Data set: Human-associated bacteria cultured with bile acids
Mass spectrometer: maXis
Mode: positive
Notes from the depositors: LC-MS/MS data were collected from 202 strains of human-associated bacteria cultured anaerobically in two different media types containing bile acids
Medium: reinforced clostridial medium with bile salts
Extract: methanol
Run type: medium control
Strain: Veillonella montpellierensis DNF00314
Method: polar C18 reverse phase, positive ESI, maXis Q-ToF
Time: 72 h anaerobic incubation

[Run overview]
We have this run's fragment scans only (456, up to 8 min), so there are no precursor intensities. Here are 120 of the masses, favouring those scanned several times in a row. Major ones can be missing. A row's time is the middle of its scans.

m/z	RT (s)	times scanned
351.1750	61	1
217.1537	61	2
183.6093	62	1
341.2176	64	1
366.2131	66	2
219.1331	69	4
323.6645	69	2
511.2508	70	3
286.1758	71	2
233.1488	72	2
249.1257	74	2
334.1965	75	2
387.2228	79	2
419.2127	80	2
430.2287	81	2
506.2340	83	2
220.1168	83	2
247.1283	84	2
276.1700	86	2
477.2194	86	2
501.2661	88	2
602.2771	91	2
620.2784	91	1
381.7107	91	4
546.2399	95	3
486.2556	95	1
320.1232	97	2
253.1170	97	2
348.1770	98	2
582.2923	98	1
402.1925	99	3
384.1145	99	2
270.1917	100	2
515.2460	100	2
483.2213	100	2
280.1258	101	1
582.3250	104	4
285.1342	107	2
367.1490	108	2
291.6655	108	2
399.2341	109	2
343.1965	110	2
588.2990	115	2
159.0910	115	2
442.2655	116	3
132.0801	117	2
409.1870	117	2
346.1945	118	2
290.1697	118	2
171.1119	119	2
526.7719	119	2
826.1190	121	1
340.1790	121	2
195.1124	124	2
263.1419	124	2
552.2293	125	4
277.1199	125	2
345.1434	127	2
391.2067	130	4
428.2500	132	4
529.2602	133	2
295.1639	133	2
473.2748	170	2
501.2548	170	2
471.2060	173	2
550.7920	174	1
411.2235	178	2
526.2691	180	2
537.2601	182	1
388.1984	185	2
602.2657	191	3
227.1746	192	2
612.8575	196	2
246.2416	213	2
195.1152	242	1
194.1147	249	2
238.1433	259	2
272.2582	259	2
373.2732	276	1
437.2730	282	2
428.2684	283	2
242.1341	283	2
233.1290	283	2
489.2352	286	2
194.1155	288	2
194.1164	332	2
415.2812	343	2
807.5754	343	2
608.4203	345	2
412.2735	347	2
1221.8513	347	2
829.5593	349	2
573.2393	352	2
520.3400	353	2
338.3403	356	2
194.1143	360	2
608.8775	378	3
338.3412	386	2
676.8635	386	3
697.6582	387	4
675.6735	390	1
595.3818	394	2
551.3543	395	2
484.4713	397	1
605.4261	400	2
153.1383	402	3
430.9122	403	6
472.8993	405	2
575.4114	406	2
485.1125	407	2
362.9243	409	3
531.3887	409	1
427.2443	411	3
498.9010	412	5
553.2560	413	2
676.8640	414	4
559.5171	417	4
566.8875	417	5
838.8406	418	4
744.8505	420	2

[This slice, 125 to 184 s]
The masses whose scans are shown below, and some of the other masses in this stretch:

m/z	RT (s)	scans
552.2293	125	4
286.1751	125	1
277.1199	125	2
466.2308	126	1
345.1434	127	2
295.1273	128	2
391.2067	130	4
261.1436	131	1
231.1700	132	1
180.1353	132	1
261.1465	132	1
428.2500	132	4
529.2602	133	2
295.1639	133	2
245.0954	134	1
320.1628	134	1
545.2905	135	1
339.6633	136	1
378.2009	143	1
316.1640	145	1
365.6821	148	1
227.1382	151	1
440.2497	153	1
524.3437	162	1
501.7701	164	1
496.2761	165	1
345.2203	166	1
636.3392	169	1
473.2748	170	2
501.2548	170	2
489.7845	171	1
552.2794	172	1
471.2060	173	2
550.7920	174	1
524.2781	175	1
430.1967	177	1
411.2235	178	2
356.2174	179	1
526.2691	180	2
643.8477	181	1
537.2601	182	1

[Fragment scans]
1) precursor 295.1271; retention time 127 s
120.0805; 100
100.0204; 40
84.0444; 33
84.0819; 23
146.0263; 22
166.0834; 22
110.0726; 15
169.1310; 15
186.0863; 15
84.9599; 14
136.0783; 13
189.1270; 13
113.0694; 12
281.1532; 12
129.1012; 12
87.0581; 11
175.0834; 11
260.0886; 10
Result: [M+H]+ of C14H18N2O5; best candidate, uncertain: Glutamylphenylalanine, NC(CCC(=O)NC(Cc1ccccc1)C(=O)O)C(=O)O. A better scan would help confirm this.
Possible structures for C14H18N2O5 [M+H]+ (probability): Glutamylphenylalanine, NC(CCC(=O)NC(Cc1ccccc1)C(=O)O)C(=O)O (53%) | other (47%)
Assigned peaks: 84.0444: C4H6NO+ | 120.0805: C8H10N+ | 129.1012: C6H13N2O+ | 189.1270: C13H17O+

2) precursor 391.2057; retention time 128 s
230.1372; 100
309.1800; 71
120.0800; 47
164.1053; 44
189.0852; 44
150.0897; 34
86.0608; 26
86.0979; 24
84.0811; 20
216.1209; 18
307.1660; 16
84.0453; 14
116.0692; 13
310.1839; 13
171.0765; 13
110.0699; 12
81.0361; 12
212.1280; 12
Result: Ion formula probably C17H31N2O8+. A better scan would help confirm this.

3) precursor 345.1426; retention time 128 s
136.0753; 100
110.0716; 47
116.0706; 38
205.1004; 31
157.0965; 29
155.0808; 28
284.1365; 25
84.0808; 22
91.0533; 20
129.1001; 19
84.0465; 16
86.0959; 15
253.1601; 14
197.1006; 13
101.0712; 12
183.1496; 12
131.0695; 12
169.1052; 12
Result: Ion formula probably C18H21N2O5+. A better scan would help confirm this.
Assigned peaks: 84.0808: C5H10N+ | 86.0959: C5H12N+ | 91.0533: C7H7+ | 101.0712: C4H9N2O+ | 116.0706: C5H10NO2+ | 131.0695: C6H11O3+ | 136.0753: C8H10NO+ | 155.0808: C7H11N2O2+ | 157.0965: C7H13N2O2+ | 205.1004: C16H13+

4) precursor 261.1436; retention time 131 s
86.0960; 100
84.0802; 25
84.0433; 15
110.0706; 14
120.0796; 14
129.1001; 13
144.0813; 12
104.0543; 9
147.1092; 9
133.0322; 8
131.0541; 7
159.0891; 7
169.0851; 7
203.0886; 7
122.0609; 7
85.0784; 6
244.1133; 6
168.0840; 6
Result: C11H21N2O5+; most likely C11H20N2O5 as [M+H]+. No structure assigned. A better scan would help confirm this.
Possible structures for C11H20N2O5 [M+H]+ (probability): gamma-Glu-Ile, CCC(C)C(NC(=O)CCC(N)C(=O)O)C(=O)O (15%) | Gaburedin B, CC(C)CC(NC(=O)NCCCC(=O)O)C(=O)O (6%) | 2-[[(4S)-4-amino-4-carboxybutanoyl]amino]hexanoic acid, CCCCC(NC(=O)CCC(N)C(=O)O)C(=O)O (6%) | Glu-Leu, CC(C)CC(NC(=O)C(N)CCC(=O)O)C(=O)O (5%) | gamma-Glutamylleucine, CC(C)CC(NC(=O)CCC(N)C(=O)O)C(=O)O (4%) | other (64%)
Assigned peaks: 84.0802: C5H10N+ | 86.0960: C5H12N+ | 122.0609: C7H8NO+ | 144.0813: C10H10N+ | 169.0851: C9H13O3+ loss of C2H8N2O2

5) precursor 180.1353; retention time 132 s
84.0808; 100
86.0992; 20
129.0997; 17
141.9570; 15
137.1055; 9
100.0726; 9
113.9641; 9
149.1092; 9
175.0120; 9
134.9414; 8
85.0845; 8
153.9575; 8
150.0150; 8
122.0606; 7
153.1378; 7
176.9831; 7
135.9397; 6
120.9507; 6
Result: Fragments with one fitting formula: 84.0808 C5H10N+. Possible markers: 84.0808 (lysine or pipecolate immonium).

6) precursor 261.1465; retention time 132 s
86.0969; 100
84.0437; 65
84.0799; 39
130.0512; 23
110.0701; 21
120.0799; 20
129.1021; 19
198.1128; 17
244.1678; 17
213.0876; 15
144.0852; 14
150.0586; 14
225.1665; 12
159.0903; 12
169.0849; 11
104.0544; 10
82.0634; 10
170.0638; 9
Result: Fragments with one fitting formula: 86.0969 C5H12N+, 84.0799 C5H10N+, 84.0437 C4H6NO+. Possible markers: 86.0969 (leucine or isoleucine immonium), 84.0799 (lysine or pipecolate immonium), 84.0437 (glutamate or glutamine fragment).

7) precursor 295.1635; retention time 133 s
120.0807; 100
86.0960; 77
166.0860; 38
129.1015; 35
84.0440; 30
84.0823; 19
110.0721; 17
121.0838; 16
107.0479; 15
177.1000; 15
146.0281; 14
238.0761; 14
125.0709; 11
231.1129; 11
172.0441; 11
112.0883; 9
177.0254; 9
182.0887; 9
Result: C15H23N2O4+; most likely C15H22N2O4 as [M+H]+. No structure assigned. A better scan would help confirm this.
Assigned peaks: 84.0440: C4H6NO+ | 86.0960: C5H12N+ | 120.0807: C8H10N+ | 125.0709: C6H9N2O+ | 129.1015: C6H13N2O+ | 166.0860: C9H12NO2+ | 231.1129: C13H15N2O2+

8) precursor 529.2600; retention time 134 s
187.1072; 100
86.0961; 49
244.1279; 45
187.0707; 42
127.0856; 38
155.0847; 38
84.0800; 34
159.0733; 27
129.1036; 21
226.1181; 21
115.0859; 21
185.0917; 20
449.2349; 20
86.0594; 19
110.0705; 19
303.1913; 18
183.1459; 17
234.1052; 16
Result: Fragments with one fitting formula: 155.0847 C12H11+, 115.0859 C5H11N2O+, 110.0705 C5H8N3+, 86.0961 C5H12N+, 86.0594 C4H8NO+, 84.0800 C5H10N+. Possible markers: 110.0705 (histidine immonium), 86.0961 (leucine or isoleucine immonium), 84.0800 (lysine or pipecolate immonium).

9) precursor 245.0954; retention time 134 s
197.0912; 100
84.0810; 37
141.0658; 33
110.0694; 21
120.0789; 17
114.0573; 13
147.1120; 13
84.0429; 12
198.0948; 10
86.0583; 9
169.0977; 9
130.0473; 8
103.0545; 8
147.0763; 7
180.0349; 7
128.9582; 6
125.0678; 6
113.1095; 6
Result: Ion formula probably C10H17N2O3S+.
Assigned peaks: 84.0810: C5H10N+ | 103.0545: C8H7+ | 141.0658: C6H9N2O2+ | 147.0763: C5H11N2O3+ loss of C5H6S | 147.1120: C6H15N2O2+ loss of C4H2OS | 169.0977: C8H13N2O2+ loss of C2H4OS | 197.0912: C9H13N2O3+ loss of CH4S

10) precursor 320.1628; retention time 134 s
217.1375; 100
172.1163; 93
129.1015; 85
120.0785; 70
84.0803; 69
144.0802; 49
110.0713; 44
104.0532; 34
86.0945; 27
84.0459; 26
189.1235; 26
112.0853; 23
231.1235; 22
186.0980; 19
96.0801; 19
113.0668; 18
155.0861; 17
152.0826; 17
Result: Ion formula probably C16H22N3O4+. A better scan would help confirm this.

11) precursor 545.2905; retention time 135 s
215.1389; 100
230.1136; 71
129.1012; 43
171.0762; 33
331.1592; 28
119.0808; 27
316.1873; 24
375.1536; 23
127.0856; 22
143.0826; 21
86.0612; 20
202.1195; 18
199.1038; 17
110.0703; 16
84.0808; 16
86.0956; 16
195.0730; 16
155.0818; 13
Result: C23H41N6O9+; most likely C23H40N6O9 as [M+H]+. No structure assigned.
Possible structures for C23H40N6O9 [M+H]+ (probability): CC(C)C(NC(=O)C1CCCN1C(=O)C(NC(=O)C(CCC(N)=O)NC(=O)C(N)C(C)O)C(C)O)C(=O)O (in silico) (12%) | other (88%)
Assigned peaks: 84.0808: C5H10N+ | 86.0956: C5H12N+ | 110.0703: C5H8N3+ | 119.0808: C4H11N2O2+ | 127.0856: C6H11N2O+ | 155.0818: C7H11N2O2+ | 171.0762: C7H11N2O3+ | 195.0730: C4H11N4O5+ | 199.1038: C4H15N4O5+ | 202.1195: C8H16N3O3+ | 215.1389: C10H19N2O3+ | 230.1136: C9H16N3O4+ | 316.1873: C14H26N3O5+ | 375.1536: C16H25NO9+•

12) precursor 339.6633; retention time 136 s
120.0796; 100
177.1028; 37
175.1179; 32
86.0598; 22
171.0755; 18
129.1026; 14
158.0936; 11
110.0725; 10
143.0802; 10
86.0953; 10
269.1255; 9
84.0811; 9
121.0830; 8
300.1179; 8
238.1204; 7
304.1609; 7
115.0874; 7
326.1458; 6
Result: Fragments with one fitting formula: 129.1026 C6H13N2O+, 115.0874 C5H11N2O+, 86.0598 C4H8NO+, 84.0811 C5H10N+.

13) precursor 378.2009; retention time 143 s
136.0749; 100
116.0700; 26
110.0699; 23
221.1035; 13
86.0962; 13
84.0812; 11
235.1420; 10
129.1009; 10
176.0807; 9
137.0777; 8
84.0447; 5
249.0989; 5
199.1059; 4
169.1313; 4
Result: [M+H]+ of C19H27N3O5; a weak lead is Tyr-Val-Pro, CC(C)C(NC(=O)C(N)Cc1ccc(O)cc1)C(=O)N1CCCC1C(=O)O or something close to it.
Assigned peaks: 84.0447: C4H6NO+ | 84.0812: C5H10N+ | 86.0962: C5H12N+ | 116.0700: C5H10NO2+ | 136.0749: C8H10NO+ | 221.1035: C12H15NO3+•

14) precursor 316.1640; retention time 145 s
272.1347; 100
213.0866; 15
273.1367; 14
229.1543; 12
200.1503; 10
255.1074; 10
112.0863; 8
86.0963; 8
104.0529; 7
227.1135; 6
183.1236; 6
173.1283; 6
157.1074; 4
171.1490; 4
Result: Fragments with one fitting formula: 112.0863 C5H10N3+, 86.0963 C5H12N+.

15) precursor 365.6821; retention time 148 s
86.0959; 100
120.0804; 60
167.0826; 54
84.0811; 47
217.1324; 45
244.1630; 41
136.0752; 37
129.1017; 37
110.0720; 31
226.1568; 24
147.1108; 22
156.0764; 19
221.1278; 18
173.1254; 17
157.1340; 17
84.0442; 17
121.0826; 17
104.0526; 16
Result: Fragments with one fitting formula: 157.1340 C8H17N2O+, 156.0764 C6H10N3O2+, 120.0804 C8H10N+, 86.0959 C5H12N+, 84.0811 C5H10N+, 84.0442 C4H6NO+. Possible markers: 120.0804 (phenylalanine immonium), 86.0959 (leucine or isoleucine immonium), 84.0811 (lysine or pipecolate immonium).

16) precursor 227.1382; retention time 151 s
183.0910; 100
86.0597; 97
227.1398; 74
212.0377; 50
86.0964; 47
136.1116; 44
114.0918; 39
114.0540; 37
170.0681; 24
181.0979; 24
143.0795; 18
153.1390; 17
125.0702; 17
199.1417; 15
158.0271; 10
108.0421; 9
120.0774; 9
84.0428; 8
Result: The ion is C11H19N2O3+. Class: Carboxylic acids and derivatives.
Assigned peaks: 86.0597: C4H8NO+ | 86.0964: C5H12N+ | 114.0540: C5H8NO2+ | 114.0918: C6H12NO+ | 125.0702: C6H9N2O+ | 136.1116: C9H14N+ loss of C2H5NO3 | 153.1390: C9H17N2+ loss of C2H2O3 | 170.0681: C7H10N2O3+• | 181.0979: C9H13N2O2+ loss of C2H6O | 227.1398: precursor

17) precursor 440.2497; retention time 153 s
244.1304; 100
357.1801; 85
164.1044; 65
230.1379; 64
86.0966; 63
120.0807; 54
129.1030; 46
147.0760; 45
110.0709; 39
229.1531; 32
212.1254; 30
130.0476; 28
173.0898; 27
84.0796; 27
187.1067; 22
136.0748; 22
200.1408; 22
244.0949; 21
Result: C20H34N5O6+; most likely C20H33N5O6 as [M+H]+. No structure assigned. A better scan would help confirm this.
Possible structures for C20H33N5O6 [M+H]+ (probability): CC(C)CC(NC(=O)C1CCCN1C(=O)CN)C(=O)NCC(=O)N1CCCC1C(=O)O (28%) | CCC(C)C(NC(=O)C1CCCN1C(=O)CN)C(=O)NCC(=O)N1CCCC1C(=O)O (11%) | other (61%)
Assigned peaks: 86.0966: C5H12N+ | 110.0709: C5H8N3+ | 120.0807: C8H10N+ | 129.1030: C6H13N2O+ | 136.0748: C8H10NO+ | 147.0760: C5H11N2O3+ | 230.1379: C11H20NO4+ | 244.0949: C11H16O6+•

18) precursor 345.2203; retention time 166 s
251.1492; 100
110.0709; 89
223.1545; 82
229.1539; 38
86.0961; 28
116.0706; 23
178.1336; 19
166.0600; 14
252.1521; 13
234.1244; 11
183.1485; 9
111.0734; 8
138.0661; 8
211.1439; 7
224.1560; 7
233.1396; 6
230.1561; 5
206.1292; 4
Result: Likely magnesium adduct ion: MgC13H34N2O5Na+.

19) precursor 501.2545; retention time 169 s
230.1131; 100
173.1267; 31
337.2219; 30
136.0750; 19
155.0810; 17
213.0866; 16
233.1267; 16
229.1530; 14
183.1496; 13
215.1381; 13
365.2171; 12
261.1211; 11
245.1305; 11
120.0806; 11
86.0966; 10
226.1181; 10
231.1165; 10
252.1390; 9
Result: Fragments with one fitting formula: 120.0806 C8H10N+, 86.0966 C5H12N+.

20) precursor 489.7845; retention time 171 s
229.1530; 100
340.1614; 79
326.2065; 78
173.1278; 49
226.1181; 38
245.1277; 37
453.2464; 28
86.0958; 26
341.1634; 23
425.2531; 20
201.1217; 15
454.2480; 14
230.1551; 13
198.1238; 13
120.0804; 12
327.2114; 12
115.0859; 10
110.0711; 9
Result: Fragments with one fitting formula: 120.0804 C8H10N+, 115.0859 C5H11N2O+, 110.0711 C5H8N3+, 86.0958 C5H12N+. Possible markers: 86.0958 (leucine or isoleucine immonium).

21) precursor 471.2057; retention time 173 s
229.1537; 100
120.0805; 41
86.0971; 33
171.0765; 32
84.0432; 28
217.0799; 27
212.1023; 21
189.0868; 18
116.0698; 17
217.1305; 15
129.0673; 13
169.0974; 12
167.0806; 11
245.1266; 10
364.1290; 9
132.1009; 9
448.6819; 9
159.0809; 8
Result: Fragments with one fitting formula: 120.0805 C8H10N+, 116.0698 C5H10NO2+, 86.0971 C5H12N+. Possible markers: 120.0805 (phenylalanine immonium), 86.0971 (leucine or isoleucine immonium).

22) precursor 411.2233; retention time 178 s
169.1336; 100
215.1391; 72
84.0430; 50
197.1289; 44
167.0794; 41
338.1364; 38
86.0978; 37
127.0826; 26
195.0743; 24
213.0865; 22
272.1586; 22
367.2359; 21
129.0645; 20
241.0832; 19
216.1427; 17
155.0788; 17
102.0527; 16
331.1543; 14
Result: Ion formula probably C19H31N4O6+. A better scan would help confirm this.
Assigned peaks: 169.1336: C9H17N2O+ | 197.1289: C10H17N2O2+ | 213.0865: C9H13N2O4+ | 215.1391: C10H19N2O3+ | 241.0832: C10H13N2O5+ | 338.1364: C15H20N3O6+ loss of C4H11N | 367.2359: C18H31N4O4+ loss of CO2

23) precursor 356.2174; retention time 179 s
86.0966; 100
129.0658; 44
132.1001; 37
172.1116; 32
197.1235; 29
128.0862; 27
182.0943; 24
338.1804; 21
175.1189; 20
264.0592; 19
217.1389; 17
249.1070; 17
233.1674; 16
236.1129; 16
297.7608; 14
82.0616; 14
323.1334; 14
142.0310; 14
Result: Ion formula probably C17H30N3O5+. A better scan would help confirm this.

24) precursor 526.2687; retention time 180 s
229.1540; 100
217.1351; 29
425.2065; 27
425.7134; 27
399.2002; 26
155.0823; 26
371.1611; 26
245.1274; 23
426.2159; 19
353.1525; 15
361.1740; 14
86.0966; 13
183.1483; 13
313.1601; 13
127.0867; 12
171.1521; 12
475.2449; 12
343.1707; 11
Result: Fragments with one fitting formula: 127.0867 C6H11N2O+, 86.0966 C5H12N+.

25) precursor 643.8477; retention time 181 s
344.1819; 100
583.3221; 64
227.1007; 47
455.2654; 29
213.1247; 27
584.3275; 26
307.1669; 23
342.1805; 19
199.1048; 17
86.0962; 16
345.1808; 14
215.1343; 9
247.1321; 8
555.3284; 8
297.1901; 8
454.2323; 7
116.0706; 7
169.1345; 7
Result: Fragments with one fitting formula: 169.1345 C9H17N2O+, 116.0706 C5H10NO2+, 86.0962 C5H12N+. Possible markers: 86.0962 (leucine or isoleucine immonium).

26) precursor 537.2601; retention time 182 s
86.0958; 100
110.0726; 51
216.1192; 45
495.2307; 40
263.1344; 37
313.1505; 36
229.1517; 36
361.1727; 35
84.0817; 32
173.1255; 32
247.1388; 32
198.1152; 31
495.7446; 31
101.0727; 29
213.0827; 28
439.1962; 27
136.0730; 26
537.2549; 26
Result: Fragments with one fitting formula: 86.0958 C5H12N+, 84.0817 C5H10N+. Possible markers: 86.0958 (leucine or isoleucine immonium), 84.0817 (lysine or pipecolate immonium).

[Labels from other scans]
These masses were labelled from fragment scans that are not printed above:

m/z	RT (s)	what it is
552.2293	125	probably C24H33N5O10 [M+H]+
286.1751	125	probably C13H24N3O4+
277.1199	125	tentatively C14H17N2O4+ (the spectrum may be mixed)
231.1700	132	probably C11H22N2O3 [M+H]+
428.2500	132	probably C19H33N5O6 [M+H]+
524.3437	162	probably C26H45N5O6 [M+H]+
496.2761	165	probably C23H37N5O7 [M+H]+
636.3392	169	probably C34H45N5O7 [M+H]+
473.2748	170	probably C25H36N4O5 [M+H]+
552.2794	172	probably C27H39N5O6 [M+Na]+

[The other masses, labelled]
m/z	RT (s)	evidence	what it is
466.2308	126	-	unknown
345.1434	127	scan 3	tentatively C18H21N2O5+
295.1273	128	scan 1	tentatively Glutamylphenylalanine, C14H18N2O5 [M+H]+
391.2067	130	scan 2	tentatively C17H31N2O8+
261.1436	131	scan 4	probably C11H20N2O5 [M+H]+
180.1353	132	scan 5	unknown
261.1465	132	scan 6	unknown
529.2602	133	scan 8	unknown
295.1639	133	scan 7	probably C15H22N2O4 [M+H]+
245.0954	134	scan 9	tentatively C10H17N2O3S+
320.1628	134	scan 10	tentatively C16H22N3O4+
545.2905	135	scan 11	probably C23H40N6O9 [M+H]+
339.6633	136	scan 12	unknown
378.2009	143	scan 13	tentatively Tyr-Val-Pro or an isomer, C19H27N3O5 [M+H]+
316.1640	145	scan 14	unknown
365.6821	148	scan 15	unknown
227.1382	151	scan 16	C11H19N2O3+
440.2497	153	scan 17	probably C20H33N5O6 [M+H]+
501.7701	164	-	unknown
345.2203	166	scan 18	probably a magnesium adduct ion
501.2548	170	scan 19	unknown
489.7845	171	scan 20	unknown
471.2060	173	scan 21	unknown
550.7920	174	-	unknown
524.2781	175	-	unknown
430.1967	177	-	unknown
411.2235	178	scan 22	tentatively C19H31N4O6+
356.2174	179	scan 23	tentatively C17H30N3O5+
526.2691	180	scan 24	unknown
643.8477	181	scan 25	unknown
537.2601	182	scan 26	unknown